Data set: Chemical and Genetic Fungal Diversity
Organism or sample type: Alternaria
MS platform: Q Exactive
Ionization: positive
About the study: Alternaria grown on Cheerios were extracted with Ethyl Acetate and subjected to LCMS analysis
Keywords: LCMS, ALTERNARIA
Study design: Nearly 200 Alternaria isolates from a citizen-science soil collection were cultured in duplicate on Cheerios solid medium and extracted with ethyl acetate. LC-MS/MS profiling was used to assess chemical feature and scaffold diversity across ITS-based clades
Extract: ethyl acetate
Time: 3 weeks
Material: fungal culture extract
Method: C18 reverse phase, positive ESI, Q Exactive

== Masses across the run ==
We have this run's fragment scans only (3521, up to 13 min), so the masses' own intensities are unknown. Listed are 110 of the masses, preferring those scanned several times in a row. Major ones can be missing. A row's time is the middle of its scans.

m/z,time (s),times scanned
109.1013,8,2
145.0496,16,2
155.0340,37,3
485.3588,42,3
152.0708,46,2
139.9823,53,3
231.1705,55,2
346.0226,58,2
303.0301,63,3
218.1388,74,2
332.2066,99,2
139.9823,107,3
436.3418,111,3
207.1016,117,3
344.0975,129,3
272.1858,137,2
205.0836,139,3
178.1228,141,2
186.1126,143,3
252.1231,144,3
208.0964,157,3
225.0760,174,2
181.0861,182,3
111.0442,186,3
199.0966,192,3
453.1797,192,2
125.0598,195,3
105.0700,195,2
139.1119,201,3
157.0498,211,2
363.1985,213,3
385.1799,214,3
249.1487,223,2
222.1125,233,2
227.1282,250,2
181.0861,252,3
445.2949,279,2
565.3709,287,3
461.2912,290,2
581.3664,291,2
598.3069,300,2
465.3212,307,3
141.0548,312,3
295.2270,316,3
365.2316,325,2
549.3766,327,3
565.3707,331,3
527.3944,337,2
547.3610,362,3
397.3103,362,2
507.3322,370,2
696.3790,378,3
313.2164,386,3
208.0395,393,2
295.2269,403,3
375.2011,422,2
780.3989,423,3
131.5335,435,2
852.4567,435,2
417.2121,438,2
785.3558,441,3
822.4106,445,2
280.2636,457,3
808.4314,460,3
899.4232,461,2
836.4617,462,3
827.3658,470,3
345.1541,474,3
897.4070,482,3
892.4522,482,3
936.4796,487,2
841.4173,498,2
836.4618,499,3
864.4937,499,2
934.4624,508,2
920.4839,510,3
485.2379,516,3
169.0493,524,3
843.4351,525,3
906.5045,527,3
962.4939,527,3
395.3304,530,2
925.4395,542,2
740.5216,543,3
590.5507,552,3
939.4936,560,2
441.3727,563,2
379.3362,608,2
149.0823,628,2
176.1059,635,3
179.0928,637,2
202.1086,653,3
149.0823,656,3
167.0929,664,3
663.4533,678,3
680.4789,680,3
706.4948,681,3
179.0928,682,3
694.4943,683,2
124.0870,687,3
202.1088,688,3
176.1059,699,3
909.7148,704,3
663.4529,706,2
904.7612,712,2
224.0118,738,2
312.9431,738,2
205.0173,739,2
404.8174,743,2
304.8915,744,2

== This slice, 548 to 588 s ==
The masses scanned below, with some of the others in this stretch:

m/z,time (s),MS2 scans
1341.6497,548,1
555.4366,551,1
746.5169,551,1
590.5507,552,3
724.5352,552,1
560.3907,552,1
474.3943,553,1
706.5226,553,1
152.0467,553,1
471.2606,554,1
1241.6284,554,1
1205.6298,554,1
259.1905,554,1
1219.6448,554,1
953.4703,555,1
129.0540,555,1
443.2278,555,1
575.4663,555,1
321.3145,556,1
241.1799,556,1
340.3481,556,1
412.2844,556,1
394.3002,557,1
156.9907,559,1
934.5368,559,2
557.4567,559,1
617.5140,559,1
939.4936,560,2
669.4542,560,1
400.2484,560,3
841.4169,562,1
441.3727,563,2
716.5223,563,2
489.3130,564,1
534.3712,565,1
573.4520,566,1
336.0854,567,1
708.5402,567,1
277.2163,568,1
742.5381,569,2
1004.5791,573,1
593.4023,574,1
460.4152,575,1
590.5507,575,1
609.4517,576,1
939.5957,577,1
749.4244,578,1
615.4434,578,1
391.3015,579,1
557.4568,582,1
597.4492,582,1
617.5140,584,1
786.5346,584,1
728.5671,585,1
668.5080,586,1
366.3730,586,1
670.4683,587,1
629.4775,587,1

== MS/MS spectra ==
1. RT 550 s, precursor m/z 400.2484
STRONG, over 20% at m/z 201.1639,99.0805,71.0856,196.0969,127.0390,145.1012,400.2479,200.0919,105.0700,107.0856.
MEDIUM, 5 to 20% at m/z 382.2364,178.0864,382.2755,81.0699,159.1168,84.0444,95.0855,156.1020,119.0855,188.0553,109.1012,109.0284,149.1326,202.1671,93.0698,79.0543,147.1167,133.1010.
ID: Likely formula C24H33NO4 ([M+H]+, ion C24H34NO4+). Estimated probability 0.89.
Candidates for C24H33NO4 [M+H]+, with the chance of each:
- CC=CC=CC1C=CC2CC(C)CCC2C1(C)C(=O)C1C(=O)NC(C(C)O)C1=O: 0.29
- CC=CC=CC1C=CC2CC(C)CCC2C1(C)C(O)=C1C(=O)C(CO)N(C)C1=O: 0.20
- other: 0.51
Assigned peaks:
- 71.0856: C5H11+
- 79.0543: C6H7+
- 81.0699: C6H9+
- 84.0444: C4H6NO+
- 93.0698: C7H9+
- 95.0855: C7H11+
- 99.0805: C6H11O+
- 105.0700: C8H9+
- 107.0856: C8H11+
- 109.0284: C6H5O2+
- 109.1012: C8H13+
- 119.0855: C9H11+
- 127.0390: C6H7O3+
- 133.1010: C10H13+
- 145.1012: C11H13+
- 147.1167: C11H15+
- 149.1326: C11H17+
- 156.1020: C8H14NO2+
- 159.1168: C12H15+
- 178.0864: C10H12NO2+
- 196.0969: C10H14NO3+
- 200.0919: C9H14NO4+
- 201.1639: C15H21+
- 400.2479: C24H34NO4+ (precursor)

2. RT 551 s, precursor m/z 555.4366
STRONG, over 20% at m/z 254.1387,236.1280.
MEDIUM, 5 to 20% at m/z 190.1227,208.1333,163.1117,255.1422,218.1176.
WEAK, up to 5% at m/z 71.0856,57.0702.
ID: Best ion formula, uncertain: C31H59N2O6+. Estimated probability 0.57.
Assigned peaks:
- 71.0856: C5H11+
- 163.1117: C11H15O+
- 190.1227: C12H16NO+
- 208.1333: C12H18NO2+
- 218.1176: C13H16NO2+
- 236.1280: C13H18NO3+
- 254.1387: C13H20NO4+

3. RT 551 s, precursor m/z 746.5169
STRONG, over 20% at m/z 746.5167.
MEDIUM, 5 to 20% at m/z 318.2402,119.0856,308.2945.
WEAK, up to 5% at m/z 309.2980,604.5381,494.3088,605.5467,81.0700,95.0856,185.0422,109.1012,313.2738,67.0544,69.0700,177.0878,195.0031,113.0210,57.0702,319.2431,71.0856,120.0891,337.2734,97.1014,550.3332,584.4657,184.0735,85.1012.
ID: Tentatively the lipid HexCer 35:4;O3 (C41H73NO9, [M+Na]+). Estimated probability 0.67.
Assigned peaks:
- 57.0702: C4H9+
- 67.0544: C5H7+
- 69.0700: C5H9+
- 71.0856: C5H11+
- 81.0700: C6H9+
- 85.1012: C6H13+
- 95.0856: C7H11+
- 97.1014: C7H13+
- 109.1012: C8H13+
- 113.0210: C3H6NaO3+
- 119.0856: C9H11+
- 177.0878: C9H14NaO2+
- 185.0422: C6H10NaO5+
- 308.2945: C20H38NO+
- 313.2738: C19H37O3+
- 318.2402: C18H33NNaO2+
- 337.2734: C21H37O3+
- 494.3088: C25H45NNaO7+
- 584.4657: C35H63NNaO4+
- 746.5167: C41H73NNaO9+ (precursor)

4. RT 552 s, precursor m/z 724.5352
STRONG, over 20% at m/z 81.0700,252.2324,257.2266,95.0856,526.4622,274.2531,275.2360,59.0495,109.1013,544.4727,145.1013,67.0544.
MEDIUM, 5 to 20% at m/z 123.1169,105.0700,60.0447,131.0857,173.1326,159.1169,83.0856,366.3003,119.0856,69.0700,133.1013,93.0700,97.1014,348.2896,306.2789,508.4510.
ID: Comes out with scan 3, and the two masses fit one molecule, C41H73NO9, as [M+Na]+ there and [M+H]+ here. Probably HexCer 35:4;O3, C41H73NO9, as [M+H]+. Estimated probability 0.81.
Assigned peaks:
- 59.0495: C3H7O+
- 60.0447: C2H6NO+
- 67.0544: C5H7+
- 69.0700: C5H9+
- 81.0700: C6H9+
- 83.0856: C6H11+
- 93.0700: C7H9+
- 95.0856: C7H11+
- 97.1014: C7H13+
- 105.0700: C8H9+
- 109.1013: C8H13+
- 119.0856: C9H11+
- 123.1169: C9H15+
- 131.0857: C10H11+
- 133.1013: C10H13+
- 145.1013: C11H13+
- 159.1169: C12H15+
- 173.1326: C13H17+
- 252.2324: C16H30NO+
- 257.2266: C19H29+
- 274.2531: C19H32N+
- 306.2789: C20H36NO+
- 348.2896: C22H38NO2+
- 366.3003: C22H40NO3+
- 526.4622: C35H60NO2+
- 544.4727: C35H62NO3+

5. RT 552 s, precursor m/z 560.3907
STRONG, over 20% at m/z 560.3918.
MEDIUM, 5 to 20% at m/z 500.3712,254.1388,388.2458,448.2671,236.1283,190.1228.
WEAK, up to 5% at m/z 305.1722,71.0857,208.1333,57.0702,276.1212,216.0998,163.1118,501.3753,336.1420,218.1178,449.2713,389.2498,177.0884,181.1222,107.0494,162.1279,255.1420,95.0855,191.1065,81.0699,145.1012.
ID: Best ion formula, uncertain: C31H55NNaO6+. This scan alone may not settle the call. Estimated probability 0.73.
Assigned peaks:
- 57.0702: C4H9+
- 71.0857: C5H11+
- 81.0699: C6H9+
- 95.0855: C7H11+
- 107.0494: C7H7O+
- 145.1012: C11H13+
- 162.1279: C11H16N+
- 163.1118: C11H15O+
- 177.0884: C9H14NaO2+
- 181.1222: C11H17O2+
- 190.1228: C12H16NO+
- 191.1065: C12H15O2+
- 208.1333: C12H18NO2+
- 216.0998: C11H15NNaO2+
- 218.1178: C13H16NO2+
- 236.1283: C13H18NO3+
- 254.1388: C13H20NO4+
- 276.1212: C13H19NNaO4+
- 305.1722: C16H26NaO4+
- 336.1420: C15H23NNaO6+
- 388.2458: C21H35NNaO4+
- 448.2671: C23H39NNaO6+
- 500.3712: C29H51NNaO4+
- 560.3918: C31H55NNaO6+ (precursor)

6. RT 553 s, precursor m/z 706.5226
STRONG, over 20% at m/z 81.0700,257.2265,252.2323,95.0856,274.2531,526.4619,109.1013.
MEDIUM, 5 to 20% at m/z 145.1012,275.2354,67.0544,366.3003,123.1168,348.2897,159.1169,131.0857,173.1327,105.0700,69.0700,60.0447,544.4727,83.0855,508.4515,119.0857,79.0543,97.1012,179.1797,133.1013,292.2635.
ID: Appears at about the same time as scan 4, and the two masses fit one molecule, C41H73NO9, as [M+H]+ there and [M+H-H2O]+ here. From this scan alone: Likely formula C39H73NO8 ([M+Na]+, ion C39H73NNaO8+). This scan alone may not settle the call. Estimated probability 0.75.
Assigned peaks:
- 60.0447: C2H6NO+
- 67.0544: C5H7+
- 69.0700: C5H9+
- 79.0543: C6H7+
- 81.0700: C6H9+
- 83.0855: C6H11+
- 95.0856: C7H11+
- 97.1012: C7H13+
- 105.0700: C8H9+
- 109.1013: C8H13+
- 119.0857: C9H11+
- 123.1168: C9H15+
- 131.0857: C10H11+
- 133.1013: C10H13+
- 145.1012: C11H13+
- 159.1169: C12H15+
- 173.1327: C13H17+
- 179.1797: C13H23+
- 252.2323: C16H30NO+
- 257.2265: C19H29+
- 274.2531: C19H32N+
- 275.2354: C17H32NaO+
- 292.2635: C19H34NO+
- 348.2897: C22H38NO2+
- 366.3003: C22H40NO3+
- 544.4727: C35H62NO3+

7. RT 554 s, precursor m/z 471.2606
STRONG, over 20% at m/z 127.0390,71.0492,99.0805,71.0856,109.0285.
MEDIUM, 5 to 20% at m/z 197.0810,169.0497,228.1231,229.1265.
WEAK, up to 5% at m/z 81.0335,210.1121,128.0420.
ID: Best ion formula, uncertain: C24H39O9+. Estimated probability 0.84.
Assigned peaks:
- 71.0492: C4H7O+
- 71.0856: C5H11+
- 81.0335: C5H5O+
- 99.0805: C6H11O+
- 109.0285: C6H5O2+
- 127.0390: C6H7O3+
- 169.0497: C8H9O4+
- 197.0810: C10H13O4+

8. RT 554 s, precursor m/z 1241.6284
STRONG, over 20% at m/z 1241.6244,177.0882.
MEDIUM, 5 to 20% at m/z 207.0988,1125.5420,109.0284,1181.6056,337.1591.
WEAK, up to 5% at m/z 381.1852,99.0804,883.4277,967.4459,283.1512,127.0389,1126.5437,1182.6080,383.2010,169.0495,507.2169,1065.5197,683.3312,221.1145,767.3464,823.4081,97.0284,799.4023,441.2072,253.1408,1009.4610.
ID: Neutral losses: C2H4O2 to 1181.6056. Fragments with one fitting formula: 169.0495 C8H9O4+, 127.0389 C6H7O3+, 109.0284 C6H5O2+, 99.0804 C6H11O+, 97.0284 C5H5O2+. No confident formula. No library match.

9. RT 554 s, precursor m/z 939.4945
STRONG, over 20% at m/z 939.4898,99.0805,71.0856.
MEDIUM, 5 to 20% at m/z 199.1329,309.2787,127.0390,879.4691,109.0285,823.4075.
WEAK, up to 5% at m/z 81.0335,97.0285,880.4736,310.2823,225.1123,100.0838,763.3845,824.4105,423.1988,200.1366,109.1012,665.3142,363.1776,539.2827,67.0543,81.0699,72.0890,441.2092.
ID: Likely formula C46H76O18 ([M+Na]+, ion C46H76NaO18+). This scan alone may not settle the call. Estimated probability 0.81.
Assigned peaks:
- 71.0856: C5H11+
- 81.0335: C5H5O+
- 97.0285: C5H5O2+
- 99.0805: C6H11O+
- 109.0285: C6H5O2+
- 109.1012: C8H13+
- 127.0390: C6H7O3+
- 199.1329: C11H19O3+
- 225.1123: C12H17O4+
- 309.2787: C20H37O2+
- 363.1776: C18H28NaO6+
- 423.1988: C20H32NaO8+
- 539.2827: C26H44NaO10+
- 665.3142: C32H50NaO13+
- 823.4075: C40H64NaO16+
- 879.4691: C44H72NaO16+
- 939.4898: C46H76NaO18+ (precursor)

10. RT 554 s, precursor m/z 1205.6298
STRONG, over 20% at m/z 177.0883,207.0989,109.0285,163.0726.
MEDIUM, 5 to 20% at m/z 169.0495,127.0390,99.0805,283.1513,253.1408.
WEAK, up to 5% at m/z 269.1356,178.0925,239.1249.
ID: Fragments with one fitting formula: 169.0495 C8H9O4+, 127.0390 C6H7O3+, 109.0285 C6H5O2+, 99.0805 C6H11O+. No confident formula. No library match.

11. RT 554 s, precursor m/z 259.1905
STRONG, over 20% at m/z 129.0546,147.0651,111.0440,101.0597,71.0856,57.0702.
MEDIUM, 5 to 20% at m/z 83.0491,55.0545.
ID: [M+H]+ of C14H26O4; probably Mono(2-ethylhexyl) adipate, CCCCC(CC)COC(=O)CCCCC(=O)O or a near isomer. Estimated probability 0.83. Likely class: Fatty Acyls.
Candidates for C14H26O4 [M+H]+, with the chance of each:
- Mono(2-ethylhexyl) adipate, CCCCC(CC)COC(=O)CCCCC(=O)O: 0.40
- Diisobutyl adipate, CC(C)COC(=O)CCCCC(=O)OCC(C)C: 0.04
- other: 0.56
Assigned peaks:
- 55.0545: C4H7+
- 57.0702: C4H9+
- 71.0856: C5H11+
- 83.0491: C5H7O+
- 101.0597: C5H9O2+
- 111.0440: C6H7O2+
- 129.0546: C6H9O3+
- 147.0651: C6H11O4+

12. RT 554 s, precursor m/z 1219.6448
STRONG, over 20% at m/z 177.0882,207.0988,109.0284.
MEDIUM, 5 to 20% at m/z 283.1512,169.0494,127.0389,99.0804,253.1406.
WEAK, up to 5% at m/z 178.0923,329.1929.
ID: Fragments with one fitting formula: 127.0389 C6H7O3+, 109.0284 C6H5O2+, 99.0804 C6H11O+. No confident formula. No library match.

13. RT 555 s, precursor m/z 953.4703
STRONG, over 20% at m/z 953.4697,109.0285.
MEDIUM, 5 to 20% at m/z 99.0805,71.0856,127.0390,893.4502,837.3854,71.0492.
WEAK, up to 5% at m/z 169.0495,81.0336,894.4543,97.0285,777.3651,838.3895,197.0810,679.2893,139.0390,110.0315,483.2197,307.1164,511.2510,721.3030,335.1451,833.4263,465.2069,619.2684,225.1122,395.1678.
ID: Best ion formula, uncertain: C46H74NaO19+. Estimated probability 0.51.
Assigned peaks:
- 71.0492: C4H7O+
- 71.0856: C5H11+
- 81.0336: C5H5O+
- 97.0285: C5H5O2+
- 99.0805: C6H11O+
- 109.0285: C6H5O2+
- 127.0390: C6H7O3+
- 139.0390: C7H7O3+
- 169.0495: C8H9O4+
- 197.0810: C10H13O4+
- 307.1164: C14H20NaO6+
- 483.2197: C22H36NaO10+
- 511.2510: C24H40NaO10+
- 721.3030: C34H50NaO15+
- 777.3651: C38H58NaO15+
- 837.3854: C40H62NaO17+
- 893.4502: C44H70NaO17+
- 953.4697: C46H74NaO19+ (precursor)

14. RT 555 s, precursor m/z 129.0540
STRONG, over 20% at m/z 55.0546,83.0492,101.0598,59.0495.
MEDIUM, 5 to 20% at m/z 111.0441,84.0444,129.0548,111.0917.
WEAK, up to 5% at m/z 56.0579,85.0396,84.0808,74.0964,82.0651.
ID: Likely formula C6H8O3 ([M+H]+, ion C6H9O3+). Estimated probability 0.81. Likely class: Lactones.
Candidates for C6H8O3 [M+H]+, with the chance of each:
- Oxepane-2,7-dione, O=C1CCCCC(=O)O1: 0.14
- other: 0.86
Assigned peaks:
- 55.0546: C4H7+
- 59.0495: C3H7O+
- 83.0492: C5H7O+
- 101.0598: C5H9O2+
- 111.0441: C6H7O2+
- 129.0548: C6H9O3+ (precursor)

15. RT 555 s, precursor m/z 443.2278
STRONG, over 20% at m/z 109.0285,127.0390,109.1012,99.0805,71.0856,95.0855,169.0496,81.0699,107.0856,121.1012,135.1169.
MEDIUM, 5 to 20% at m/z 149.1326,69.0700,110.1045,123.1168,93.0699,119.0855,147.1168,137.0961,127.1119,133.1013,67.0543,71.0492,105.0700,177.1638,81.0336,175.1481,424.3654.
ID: Best ion formula, uncertain: C22H35O9+. Estimated probability 0.83.
Assigned peaks:
- 67.0543: C5H7+
- 69.0700: C5H9+
- 71.0492: C4H7O+
- 71.0856: C5H11+
- 81.0336: C5H5O+
- 81.0699: C6H9+
- 93.0699: C7H9+
- 95.0855: C7H11+
- 99.0805: C6H11O+
- 105.0700: C8H9+
- 107.0856: C8H11+
- 109.0285: C6H5O2+
- 109.1012: C8H13+
- 119.0855: C9H11+
- 121.1012: C9H13+
- 123.1168: C9H15+
- 127.0390: C6H7O3+
- 127.1119: C8H15O+
- 133.1013: C10H13+
- 135.1169: C10H15+
- 137.0961: C9H13O+
- 147.1168: C11H15+
- 149.1326: C11H17+
- 169.0496: C8H9O4+
- 175.1481: C13H19+
- 177.1638: C13H21+

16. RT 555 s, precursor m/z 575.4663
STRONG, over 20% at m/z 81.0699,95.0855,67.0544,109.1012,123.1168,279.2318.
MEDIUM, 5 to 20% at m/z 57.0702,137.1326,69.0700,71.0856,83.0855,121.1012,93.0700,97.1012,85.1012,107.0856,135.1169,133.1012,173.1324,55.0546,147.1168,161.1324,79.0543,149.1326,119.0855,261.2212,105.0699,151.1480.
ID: Best ion formula, uncertain: C36H63O5+.
Assigned peaks:
- 55.0546: C4H7+
- 57.0702: C4H9+
- 67.0544: C5H7+
- 69.0700: C5H9+
- 71.0856: C5H11+
- 79.0543: C6H7+
- 81.0699: C6H9+
- 83.0855: C6H11+
- 85.1012: C6H13+
- 93.0700: C7H9+
- 95.0855: C7H11+
- 97.1012: C7H13+
- 105.0699: C8H9+
- 107.0856: C8H11+
- 109.1012: C8H13+
- 119.0855: C9H11+
- 121.1012: C9H13+
- 123.1168: C9H15+
- 133.1012: C10H13+
- 135.1169: C10H15+
- 137.1326: C10H17+
- 147.1168: C11H15+
- 149.1326: C11H17+
- 151.1480: C11H19+
- 161.1324: C12H17+
- 173.1324: C13H17+
- 261.2212: C18H29O+
- 279.2318: C18H31O2+

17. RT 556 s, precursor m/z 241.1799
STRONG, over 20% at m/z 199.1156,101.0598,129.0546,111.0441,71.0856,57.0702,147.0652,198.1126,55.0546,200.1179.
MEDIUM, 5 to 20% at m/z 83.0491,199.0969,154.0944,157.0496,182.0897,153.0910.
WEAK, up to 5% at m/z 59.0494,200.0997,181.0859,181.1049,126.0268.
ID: Composition C14H25O3+; not identified further. Estimated probability 0.99.
Assigned peaks:
- 55.0546: C4H7+
- 57.0702: C4H9+
- 59.0494: C3H7O+
- 71.0856: C5H11+
- 83.0491: C5H7O+
- 101.0598: C5H9O2+
- 111.0441: C6H7O2+
- 129.0546: C6H9O3+
- 153.0910: C9H13O2+

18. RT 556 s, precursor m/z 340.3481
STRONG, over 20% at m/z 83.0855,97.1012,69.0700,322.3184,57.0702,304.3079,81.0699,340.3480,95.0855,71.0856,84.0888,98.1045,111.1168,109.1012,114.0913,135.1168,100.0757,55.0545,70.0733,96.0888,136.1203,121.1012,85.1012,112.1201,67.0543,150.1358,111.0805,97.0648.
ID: Fragments with one fitting formula: 135.1168 C10H15+, 121.1012 C9H13+, 114.0913 C6H12NO+, 111.1168 C8H15+, 111.0805 C7H11O+, 109.1012 C8H13+, 100.0757 C5H10NO+, 97.1012 C7H13+, 97.0648 C6H9O+, 95.0855 C7H11+, 85.1012 C6H13+, 83.0855 C6H11+, 81.0699 C6H9+, 71.0856 C5H11+, 69.0700 C5H9+, 67.0543 C5H7+, 57.0702 C4H9+, 55.0545 C4H7+. No confident formula. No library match.

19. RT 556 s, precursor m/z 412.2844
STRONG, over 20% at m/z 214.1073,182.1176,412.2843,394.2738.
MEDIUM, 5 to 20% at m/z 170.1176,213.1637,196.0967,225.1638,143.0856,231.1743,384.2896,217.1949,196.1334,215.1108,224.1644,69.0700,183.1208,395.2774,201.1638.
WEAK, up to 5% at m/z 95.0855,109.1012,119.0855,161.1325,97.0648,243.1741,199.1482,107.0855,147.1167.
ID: Composition C26H38NO3+; not identified further. Estimated probability 0.99. Likely class: Prenol lipids.
Assigned peaks:
- 69.0700: C5H9+
- 95.0855: C7H11+
- 109.1012: C8H13+
- 119.0855: C9H11+
- 143.0856: C11H11+
- 161.1325: C12H17+
- 170.1176: C9H16NO2+
- 182.1176: C10H16NO2+
- 196.0967: C10H14NO3+
- 196.1334: C11H18NO2+
- 201.1638: C15H21+
- 213.1637: C16H21+
- 217.1949: C16H25+
- 224.1644: C13H22NO2+
- 225.1638: C17H21+
- 231.1743: C16H23O+
- 384.2896: C25H38NO2+
- 394.2738: C26H36NO2+
- 412.2843: C26H38NO3+ (precursor)

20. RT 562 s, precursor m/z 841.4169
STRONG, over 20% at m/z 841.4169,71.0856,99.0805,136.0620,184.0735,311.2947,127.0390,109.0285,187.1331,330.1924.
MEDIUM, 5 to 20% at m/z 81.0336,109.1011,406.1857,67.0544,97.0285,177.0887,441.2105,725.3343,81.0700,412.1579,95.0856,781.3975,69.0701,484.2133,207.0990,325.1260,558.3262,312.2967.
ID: Fragments with one fitting formula: 136.0620 C5H6N5+, 127.0390 C6H7O3+, 109.1011 C8H13+, 109.0285 C6H5O2+, 99.0805 C6H11O+, 97.0285 C5H5O2+, 95.0856 C7H11+, 81.0700 C6H9+, 81.0336 C5H5O+, 71.0856 C5H11+, 69.0701 C5H9+, 67.0544 C5H7+. Possible markers: 136.0620 (protonated adenine). No confident formula. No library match.

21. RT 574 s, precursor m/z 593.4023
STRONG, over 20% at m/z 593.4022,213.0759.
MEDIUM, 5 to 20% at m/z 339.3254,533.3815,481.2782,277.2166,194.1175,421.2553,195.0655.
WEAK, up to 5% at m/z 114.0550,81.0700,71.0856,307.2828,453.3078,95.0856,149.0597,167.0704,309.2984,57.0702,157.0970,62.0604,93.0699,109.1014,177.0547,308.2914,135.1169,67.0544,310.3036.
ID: Likely formula C32H58O8 ([M+Na]+, ion C32H58NaO8+). Estimated probability 0.92.
Candidates for C32H58O8 [M+Na]+, with the chance of each:
- tris(2-ethylhexyl) 2-acetyloxypropane-1,2,3-tricarboxylate, CCCCC(CC)COC(=O)CC(CC(=O)OCC(CC)CCCC)(OC(C)=O)C(=O)OCC(CC)CCCC: 0.27
- CC(=O)OC(CC(=O)OCCCCCC(C)C)(CC(=O)OCCCCCC(C)C)C(=O)OCCCCCC(C)C: 0.10
- other: 0.63
Assigned peaks:
- 57.0702: C4H9+
- 67.0544: C5H7+
- 71.0856: C5H11+
- 81.0700: C6H9+
- 93.0699: C7H9+
- 95.0856: C7H11+
- 109.1014: C8H13+
- 135.1169: C10H15+
- 149.0597: C9H9O2+
- 167.0704: C9H11O3+
- 177.0547: C10H9O3+
- 195.0655: C10H11O4+
- 213.0759: C10H13O5+
- 277.2166: C18H29O2+
- 339.3254: C22H43O2+
- 421.2553: C22H38NaO6+
- 481.2782: C24H42NaO8+
- 533.3815: C30H54NaO6+
- 593.4022: C32H58NaO8+ (precursor)

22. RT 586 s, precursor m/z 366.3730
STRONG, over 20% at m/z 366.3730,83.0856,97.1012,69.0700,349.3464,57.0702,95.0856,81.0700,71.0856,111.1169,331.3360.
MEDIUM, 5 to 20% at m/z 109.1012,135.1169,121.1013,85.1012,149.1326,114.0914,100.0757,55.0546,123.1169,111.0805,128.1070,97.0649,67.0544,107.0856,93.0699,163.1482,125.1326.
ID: Composition C24H48NO+; not identified further. Estimated probability 1.00. Likely class: Fatty Acyls.
Assigned peaks:
- 55.0546: C4H7+
- 57.0702: C4H9+
- 67.0544: C5H7+
- 69.0700: C5H9+
- 71.0856: C5H11+
- 81.0700: C6H9+
- 83.0856: C6H11+
- 85.1012: C6H13+
- 93.0699: C7H9+
- 95.0856: C7H11+
- 97.0649: C6H9O+
- 97.1012: C7H13+
- 100.0757: C5H10NO+
- 107.0856: C8H11+
- 109.1012: C8H13+
- 111.0805: C7H11O+
- 111.1169: C8H15+
- 114.0914: C6H12NO+
- 121.1013: C9H13+
- 123.1169: C9H15+
- 125.1326: C9H17+
- 128.1070: C7H14NO+
- 135.1169: C10H15+
- 149.1326: C11H17+
- 163.1482: C12H19+
- 331.3360: C24H43+
- 349.3464: C24H45O+
- 366.3730: C24H48NO+ (precursor)

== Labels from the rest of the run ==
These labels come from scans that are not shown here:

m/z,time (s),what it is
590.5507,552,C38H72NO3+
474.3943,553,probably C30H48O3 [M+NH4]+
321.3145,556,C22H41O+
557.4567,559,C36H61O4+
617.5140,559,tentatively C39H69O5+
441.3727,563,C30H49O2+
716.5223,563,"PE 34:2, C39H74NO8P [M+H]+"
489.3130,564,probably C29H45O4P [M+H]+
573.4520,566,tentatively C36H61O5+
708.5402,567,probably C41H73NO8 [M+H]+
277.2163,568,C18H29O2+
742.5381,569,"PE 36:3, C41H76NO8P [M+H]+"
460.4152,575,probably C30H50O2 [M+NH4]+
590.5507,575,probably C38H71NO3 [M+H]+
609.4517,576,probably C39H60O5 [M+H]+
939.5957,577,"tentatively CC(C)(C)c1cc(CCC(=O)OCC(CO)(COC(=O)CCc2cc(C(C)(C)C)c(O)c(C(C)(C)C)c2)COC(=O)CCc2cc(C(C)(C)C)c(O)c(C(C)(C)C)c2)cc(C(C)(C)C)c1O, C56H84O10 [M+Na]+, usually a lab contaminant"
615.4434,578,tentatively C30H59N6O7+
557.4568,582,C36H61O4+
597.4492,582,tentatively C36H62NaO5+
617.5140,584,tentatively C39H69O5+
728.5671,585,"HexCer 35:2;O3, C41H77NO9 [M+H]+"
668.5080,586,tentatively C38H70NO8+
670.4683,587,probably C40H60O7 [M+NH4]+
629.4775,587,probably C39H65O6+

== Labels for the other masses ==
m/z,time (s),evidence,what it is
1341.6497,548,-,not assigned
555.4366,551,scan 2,tentatively C31H59N2O6+
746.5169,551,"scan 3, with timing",probably [M+Na]+ of the molecule that gives 724.5352 (likely HexCer 35:4;O3)
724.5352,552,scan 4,"likely HexCer 35:4;O3, C41H73NO9 [M+H]+"
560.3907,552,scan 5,tentatively C31H55NNaO6+
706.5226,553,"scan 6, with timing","probably C39H73NO8 [M+Na]+, though it may just be [M+H-H2O]+ of the molecule that gives 724.5352 (likely HexCer 35:4;O3)"
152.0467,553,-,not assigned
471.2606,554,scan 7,tentatively C24H39O9+
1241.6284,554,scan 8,not assigned
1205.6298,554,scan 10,not assigned
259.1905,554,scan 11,"likely Mono(2-ethylhexyl) adipate or an isomer, C14H26O4 [M+H]+, usually a lab contaminant"
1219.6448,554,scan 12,not assigned
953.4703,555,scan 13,tentatively C46H74NaO19+
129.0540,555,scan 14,probably C6H8O3 [M+H]+
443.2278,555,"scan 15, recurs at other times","tentatively C22H35O9+ (perhaps background, or a peak's tail)"
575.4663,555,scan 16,tentatively C36H63O5+
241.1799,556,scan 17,C14H25O3+
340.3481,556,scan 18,not assigned
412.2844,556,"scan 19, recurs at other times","C26H38NO3+ (perhaps background, or a peak's tail)"
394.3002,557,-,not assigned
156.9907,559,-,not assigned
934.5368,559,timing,probably [M+NH4]+ of the molecule that gives 939.4936 (C46H76O18)
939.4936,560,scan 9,probably C46H76O18 [M+Na]+
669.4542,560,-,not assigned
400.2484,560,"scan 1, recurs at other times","probably C24H33NO4 [M+H]+ (perhaps background, or a peak's tail)"
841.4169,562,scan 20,not assigned
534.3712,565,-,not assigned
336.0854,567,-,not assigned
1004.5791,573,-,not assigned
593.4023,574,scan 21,probably C32H58O8 [M+Na]+
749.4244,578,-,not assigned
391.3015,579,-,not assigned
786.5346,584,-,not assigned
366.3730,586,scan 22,C24H48NO+

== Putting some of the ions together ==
- At 552 s, 2 masses probably come from one molecule, likely HexCer 35:4;O3 (C41H73NO9): 724.5352 [M+H]+ and 746.5169 [M+Na]+.
- At 560 s, 2 masses probably come from one molecule, C46H76O18: 939.4936 [M+Na]+ and 934.5368 [M+NH4]+.